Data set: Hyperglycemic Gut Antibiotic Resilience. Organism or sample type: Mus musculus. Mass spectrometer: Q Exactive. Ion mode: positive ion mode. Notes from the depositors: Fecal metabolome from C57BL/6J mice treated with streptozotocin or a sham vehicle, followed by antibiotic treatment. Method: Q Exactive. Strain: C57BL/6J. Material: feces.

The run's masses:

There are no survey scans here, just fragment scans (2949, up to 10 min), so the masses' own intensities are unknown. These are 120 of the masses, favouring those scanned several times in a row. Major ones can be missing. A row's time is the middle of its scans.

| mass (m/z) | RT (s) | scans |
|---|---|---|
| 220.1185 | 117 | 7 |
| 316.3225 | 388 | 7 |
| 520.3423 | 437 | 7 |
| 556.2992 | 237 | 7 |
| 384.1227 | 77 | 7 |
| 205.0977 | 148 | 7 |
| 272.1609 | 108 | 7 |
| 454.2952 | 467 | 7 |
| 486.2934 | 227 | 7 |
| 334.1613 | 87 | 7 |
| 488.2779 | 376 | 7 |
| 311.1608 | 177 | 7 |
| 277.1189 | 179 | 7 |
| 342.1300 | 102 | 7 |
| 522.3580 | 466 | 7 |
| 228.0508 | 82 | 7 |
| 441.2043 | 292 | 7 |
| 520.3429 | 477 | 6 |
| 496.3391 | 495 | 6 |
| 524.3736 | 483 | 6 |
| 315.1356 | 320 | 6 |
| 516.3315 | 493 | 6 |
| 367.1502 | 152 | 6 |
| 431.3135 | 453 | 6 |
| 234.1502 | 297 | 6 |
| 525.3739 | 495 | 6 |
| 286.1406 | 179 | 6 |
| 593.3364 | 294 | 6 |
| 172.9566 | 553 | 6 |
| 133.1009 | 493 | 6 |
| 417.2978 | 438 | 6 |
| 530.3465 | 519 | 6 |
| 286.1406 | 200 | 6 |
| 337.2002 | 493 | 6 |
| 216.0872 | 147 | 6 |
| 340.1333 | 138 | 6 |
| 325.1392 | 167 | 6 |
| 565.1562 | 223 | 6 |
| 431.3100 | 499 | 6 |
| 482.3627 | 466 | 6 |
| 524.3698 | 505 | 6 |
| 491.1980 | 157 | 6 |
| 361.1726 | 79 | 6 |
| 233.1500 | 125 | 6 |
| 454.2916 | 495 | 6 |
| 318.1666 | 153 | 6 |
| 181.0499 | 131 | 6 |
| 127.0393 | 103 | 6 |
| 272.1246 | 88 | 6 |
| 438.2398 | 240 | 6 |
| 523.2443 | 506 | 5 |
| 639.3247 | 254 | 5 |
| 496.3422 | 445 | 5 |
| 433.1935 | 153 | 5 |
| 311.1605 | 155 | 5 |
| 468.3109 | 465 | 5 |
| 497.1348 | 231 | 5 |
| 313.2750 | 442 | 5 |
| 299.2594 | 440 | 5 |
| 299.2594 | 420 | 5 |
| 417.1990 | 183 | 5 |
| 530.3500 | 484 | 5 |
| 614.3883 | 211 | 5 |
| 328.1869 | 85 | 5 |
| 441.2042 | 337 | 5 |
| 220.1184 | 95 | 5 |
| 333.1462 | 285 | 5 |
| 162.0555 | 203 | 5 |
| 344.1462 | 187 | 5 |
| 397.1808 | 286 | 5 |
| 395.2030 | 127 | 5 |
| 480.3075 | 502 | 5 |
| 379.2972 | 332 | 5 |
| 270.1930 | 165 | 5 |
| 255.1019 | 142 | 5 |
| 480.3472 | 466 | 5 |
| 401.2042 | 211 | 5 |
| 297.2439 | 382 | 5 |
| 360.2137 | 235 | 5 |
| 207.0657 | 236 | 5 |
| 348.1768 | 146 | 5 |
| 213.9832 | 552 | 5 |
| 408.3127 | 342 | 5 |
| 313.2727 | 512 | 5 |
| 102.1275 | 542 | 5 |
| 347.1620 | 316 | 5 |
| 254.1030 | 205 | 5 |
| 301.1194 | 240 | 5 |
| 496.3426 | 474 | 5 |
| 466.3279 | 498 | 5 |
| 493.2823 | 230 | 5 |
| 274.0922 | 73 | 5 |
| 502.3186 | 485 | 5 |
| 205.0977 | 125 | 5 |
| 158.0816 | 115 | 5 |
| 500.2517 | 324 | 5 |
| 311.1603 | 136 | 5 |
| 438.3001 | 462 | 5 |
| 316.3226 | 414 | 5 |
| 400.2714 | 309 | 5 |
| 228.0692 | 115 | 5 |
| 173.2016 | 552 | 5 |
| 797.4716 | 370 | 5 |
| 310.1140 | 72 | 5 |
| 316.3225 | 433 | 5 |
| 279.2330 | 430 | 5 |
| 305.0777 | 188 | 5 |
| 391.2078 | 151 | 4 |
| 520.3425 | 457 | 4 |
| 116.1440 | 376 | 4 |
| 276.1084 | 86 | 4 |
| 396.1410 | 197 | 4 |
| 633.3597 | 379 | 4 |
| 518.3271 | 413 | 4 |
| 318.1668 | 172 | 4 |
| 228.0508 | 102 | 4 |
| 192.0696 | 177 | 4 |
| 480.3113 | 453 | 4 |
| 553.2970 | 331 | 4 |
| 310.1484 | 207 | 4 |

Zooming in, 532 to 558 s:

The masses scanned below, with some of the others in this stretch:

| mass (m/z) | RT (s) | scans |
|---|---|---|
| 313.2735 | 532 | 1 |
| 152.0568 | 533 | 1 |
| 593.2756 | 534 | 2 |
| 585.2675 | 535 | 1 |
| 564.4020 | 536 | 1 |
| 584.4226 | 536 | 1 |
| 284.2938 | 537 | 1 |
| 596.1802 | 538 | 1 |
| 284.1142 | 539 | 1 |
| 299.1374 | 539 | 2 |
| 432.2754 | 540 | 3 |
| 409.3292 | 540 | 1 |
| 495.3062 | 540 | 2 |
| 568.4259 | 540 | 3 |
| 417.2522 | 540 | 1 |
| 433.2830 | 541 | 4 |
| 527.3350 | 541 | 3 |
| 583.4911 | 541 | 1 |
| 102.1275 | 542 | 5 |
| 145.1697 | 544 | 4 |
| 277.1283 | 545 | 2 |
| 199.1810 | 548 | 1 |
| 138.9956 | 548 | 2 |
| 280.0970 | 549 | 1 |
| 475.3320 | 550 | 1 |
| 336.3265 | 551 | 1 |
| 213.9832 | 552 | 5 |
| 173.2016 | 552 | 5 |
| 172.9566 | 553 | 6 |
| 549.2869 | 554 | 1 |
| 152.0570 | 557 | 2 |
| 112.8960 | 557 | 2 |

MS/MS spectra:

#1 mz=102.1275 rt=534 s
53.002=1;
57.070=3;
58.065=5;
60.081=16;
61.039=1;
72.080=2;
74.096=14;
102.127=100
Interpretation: The ion is C6H16N+. Class: Organonitrogen compounds. A better scan would help confirm this.
Peak assignments:
- 57.070 C4H9+ (loss of C2H7N)
- 58.065 C3H8N+ (loss of C3H8)
- 60.081 C3H10N+ (loss of C3H6)
- 72.080 C4H10N+ (loss of C2H6)
- 74.096 C4H12N+ (loss of C2H4)
- 102.127 C6H16N+ (precursor)

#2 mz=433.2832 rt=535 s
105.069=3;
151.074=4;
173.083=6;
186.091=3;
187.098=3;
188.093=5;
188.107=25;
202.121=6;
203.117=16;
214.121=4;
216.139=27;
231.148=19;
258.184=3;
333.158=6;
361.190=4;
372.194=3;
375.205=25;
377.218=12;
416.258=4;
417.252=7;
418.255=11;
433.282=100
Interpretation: Neutral losses: NH3 to 416.258, C4H8 to 377.218. Ranked ion formulas (unconfirmed): C23H37N4O4+, score 0.45. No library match.

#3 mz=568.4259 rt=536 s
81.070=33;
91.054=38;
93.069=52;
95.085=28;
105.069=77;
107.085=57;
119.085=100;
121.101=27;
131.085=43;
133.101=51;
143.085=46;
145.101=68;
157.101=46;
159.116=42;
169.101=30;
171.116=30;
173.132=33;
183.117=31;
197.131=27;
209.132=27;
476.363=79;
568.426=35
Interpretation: No formula scored well. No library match.

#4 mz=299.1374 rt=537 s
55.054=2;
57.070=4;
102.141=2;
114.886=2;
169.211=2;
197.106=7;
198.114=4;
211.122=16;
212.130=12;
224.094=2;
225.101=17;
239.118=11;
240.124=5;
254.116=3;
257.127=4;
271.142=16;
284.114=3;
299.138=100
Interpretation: Neutral losses: CO to 271.142, C2H2O to 257.127, CH3NO to 254.116. Small ions: 57.070 C4H9+, 55.054 C4H7+. No formula scored well. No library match.

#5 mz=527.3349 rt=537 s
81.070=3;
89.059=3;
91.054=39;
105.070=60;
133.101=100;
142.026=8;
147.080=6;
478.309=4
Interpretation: Ion C32H47O6+, likely [M+H]+ of C32H46O6; structure open. A better scan would help confirm this.
Peak assignments:
- 91.054 C7H7+
- 105.070 C8H9+
- 133.101 C10H13+
- 147.080 C10H11O+

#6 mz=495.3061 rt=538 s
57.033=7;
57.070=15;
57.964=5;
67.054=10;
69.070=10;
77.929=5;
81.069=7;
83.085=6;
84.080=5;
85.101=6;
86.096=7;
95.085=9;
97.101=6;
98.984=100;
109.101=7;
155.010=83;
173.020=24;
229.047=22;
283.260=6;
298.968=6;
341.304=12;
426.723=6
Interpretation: Ion C24H48O8P+, likely [M+H]+ of C24H47O8P; structure open. Class: Glycerophospholipids.
Peak assignments:
- 57.033 C3H5O+
- 57.070 C4H9+
- 67.054 C5H7+
- 69.070 C5H9+
- 81.069 C6H9+
- 83.085 C6H11+
- 85.101 C6H13+
- 95.085 C7H11+
- 97.101 C7H13+
- 98.984 H4O4P+
- 109.101 C8H13+
- 155.010 C3H8O5P+
- 229.047 C6H14O7P+

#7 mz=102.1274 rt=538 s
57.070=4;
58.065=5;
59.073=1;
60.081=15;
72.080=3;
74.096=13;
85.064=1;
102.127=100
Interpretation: The ion is C6H16N+. A better scan would help confirm this.
Peak assignments:
- 57.070 C4H9+ (loss of C2H7N)
- 58.065 C3H8N+ (loss of C3H8)
- 60.081 C3H10N+ (loss of C3H6)
- 72.080 C4H10N+ (loss of C2H6)
- 74.096 C4H12N+ (loss of C2H4)
- 102.127 C6H16N+ (precursor)

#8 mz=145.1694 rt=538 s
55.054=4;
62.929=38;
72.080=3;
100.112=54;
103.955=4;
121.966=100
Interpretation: Neutral losses: C2H7N to 100.112. Small ions: 100.112 C6H14N+. No formula scored well. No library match.

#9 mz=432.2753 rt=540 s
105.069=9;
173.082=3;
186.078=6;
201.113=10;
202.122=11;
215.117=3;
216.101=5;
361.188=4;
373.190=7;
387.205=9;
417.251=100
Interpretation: Ranked ion formulas (unconfirmed): C25H38NO5+, score 0.58. Assuming C25H38NO5+: assigned product ions: 201.113 C10H17O4+, 186.078 C8H12NO4+, 105.069 C8H9+. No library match.

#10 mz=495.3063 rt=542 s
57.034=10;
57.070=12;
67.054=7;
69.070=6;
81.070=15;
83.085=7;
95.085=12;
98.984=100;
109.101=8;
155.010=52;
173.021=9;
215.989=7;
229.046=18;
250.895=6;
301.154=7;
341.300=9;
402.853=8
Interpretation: Ion C24H48O8P+, likely [M+H]+ of C24H47O8P; structure open. Class: Glycerophospholipids.
Peak assignments:
- 57.034 C3H5O+
- 57.070 C4H9+
- 67.054 C5H7+
- 69.070 C5H9+
- 81.070 C6H9+
- 83.085 C6H11+
- 95.085 C7H11+
- 98.984 H4O4P+
- 109.101 C8H13+
- 155.010 C3H8O5P+
- 173.021 C3H10O6P+

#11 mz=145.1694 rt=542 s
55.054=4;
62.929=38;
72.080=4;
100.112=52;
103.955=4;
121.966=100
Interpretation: Ion formula probably C8H21N2+. A better scan would help confirm this. Some main peaks are unassigned, so the spectrum may be mixed.

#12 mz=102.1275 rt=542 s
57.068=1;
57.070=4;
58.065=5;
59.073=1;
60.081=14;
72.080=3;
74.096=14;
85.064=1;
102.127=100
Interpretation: The ion is C6H16N+. Class: Organonitrogen compounds.
Peak assignments:
- 57.070 C4H9+ (loss of C2H7N)
- 58.065 C3H8N+ (loss of C3H8)
- 60.081 C3H10N+ (loss of C3H6)
- 72.080 C4H10N+ (loss of C2H6)
- 74.096 C4H12N+ (loss of C2H4)
- 102.127 C6H16N+ (precursor)

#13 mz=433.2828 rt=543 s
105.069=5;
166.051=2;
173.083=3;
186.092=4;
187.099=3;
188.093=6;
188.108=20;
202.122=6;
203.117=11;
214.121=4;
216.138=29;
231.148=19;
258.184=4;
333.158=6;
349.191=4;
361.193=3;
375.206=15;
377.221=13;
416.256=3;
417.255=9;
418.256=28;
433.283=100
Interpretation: Neutral losses: C4H8 to 377.221. Ranked ion formulas (unconfirmed): C23H37N4O4+, score 0.41. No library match.

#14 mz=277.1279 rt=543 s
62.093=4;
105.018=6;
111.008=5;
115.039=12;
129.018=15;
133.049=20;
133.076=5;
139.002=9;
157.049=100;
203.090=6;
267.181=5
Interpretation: Neutral formula C12H20O7 ([M+H]+); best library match Triethyl citrate, SMILES CCOC(=O)CC(O)(CC(=O)OCC)C(=O)OCC.
Peak assignments:
- 105.018 C3H5O4+
- 111.008 C5H3O3+
- 115.039 C5H7O3+
- 129.018 C5H5O4+
- 133.049 C5H9O4+
- 157.049 C7H9O4+

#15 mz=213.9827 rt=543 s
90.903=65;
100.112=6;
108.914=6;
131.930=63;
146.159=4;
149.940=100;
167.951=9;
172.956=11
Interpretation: Reads as inorganic or metal-containing ion.

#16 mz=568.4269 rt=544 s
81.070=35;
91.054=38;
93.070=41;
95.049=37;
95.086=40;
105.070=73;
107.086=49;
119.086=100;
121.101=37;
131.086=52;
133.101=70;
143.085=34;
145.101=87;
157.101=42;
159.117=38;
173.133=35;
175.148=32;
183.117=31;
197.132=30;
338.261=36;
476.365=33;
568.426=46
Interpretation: Small ions: 173.133 C13H17+, 159.117 C12H15+, 157.101 C12H13+, 145.101 C11H13+, 133.101 C10H13+, 131.086 C10H11+, 121.101 C9H13+, 119.086 C9H11+, 107.086 C8H11+, 105.070 C8H9+, 95.086 C7H11+, 93.070 C7H9+, 91.054 C7H7+, 81.070 C6H9+. Commonly read as 91.054 (benzyl or tropylium), though other structures fit. No formula scored well. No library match.

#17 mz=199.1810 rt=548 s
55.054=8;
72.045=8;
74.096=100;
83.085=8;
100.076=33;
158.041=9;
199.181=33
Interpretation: Ion C11H23N2O+, likely [M+H]+ of C11H22N2O; structure open. Class: Organic carbonic acids and derivatives.
Ranked candidates for C11H22N2O [M+H]+:
- 3-cyclohexyl-1,1-diethylurea, CCN(CC)C(=O)NC1CCCCC1: 20%
- none of these: 80%
Peak assignments:
- 55.054 C4H7+
- 72.045 C3H6NO+
- 74.096 C4H12N+
- 83.085 C6H11+
- 100.076 C5H10NO+ (loss of C6H13N)
- 199.181 C11H23N2O+ (precursor)

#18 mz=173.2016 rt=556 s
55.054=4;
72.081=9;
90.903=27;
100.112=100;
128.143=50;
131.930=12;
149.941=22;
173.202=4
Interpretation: Ion C10H25N2+, likely [M+H]+ of C10H24N2; structure open. Class: Organonitrogen compounds.
Peak assignments:
- 72.081 C4H10N+
- 100.112 C6H14N+ (loss of C4H11N)
- 128.143 C8H18N+ (loss of C2H7N)
- 173.202 C10H25N2+ (precursor)

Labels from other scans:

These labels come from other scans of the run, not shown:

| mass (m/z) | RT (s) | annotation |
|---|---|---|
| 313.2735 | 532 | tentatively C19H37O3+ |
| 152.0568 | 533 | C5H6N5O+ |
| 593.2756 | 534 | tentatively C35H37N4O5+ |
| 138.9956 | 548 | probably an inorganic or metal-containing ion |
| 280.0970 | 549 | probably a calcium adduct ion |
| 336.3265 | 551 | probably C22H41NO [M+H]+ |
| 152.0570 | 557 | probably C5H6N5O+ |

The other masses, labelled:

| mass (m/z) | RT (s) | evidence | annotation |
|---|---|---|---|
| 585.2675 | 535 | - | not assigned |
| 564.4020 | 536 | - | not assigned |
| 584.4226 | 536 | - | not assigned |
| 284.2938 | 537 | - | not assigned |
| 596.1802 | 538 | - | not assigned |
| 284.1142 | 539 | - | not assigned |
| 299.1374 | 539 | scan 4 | not assigned |
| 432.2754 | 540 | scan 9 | not assigned |
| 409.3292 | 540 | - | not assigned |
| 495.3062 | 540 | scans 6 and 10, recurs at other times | probably C24H47O8P [M+H]+ (perhaps background, or a peak's tail) |
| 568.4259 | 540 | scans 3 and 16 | not assigned |
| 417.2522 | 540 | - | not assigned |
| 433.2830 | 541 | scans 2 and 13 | not assigned |
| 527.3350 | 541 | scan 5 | probably C32H46O6 [M+H]+ |
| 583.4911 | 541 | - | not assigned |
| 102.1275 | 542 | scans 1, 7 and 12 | probably C6H16N+ |
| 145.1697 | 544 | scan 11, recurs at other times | tentatively C8H21N2+ (the spectrum may be mixed) (perhaps background, or a peak's tail) |
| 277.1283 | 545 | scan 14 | putatively Triethyl citrate, C12H20O7 [M+H]+, usually a lab contaminant |
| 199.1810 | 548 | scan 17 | probably C11H22N2O [M+H]+ |
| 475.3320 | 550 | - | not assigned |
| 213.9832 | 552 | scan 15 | probably an inorganic or metal-containing ion |
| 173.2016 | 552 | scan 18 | probably C10H24N2 [M+H]+ |
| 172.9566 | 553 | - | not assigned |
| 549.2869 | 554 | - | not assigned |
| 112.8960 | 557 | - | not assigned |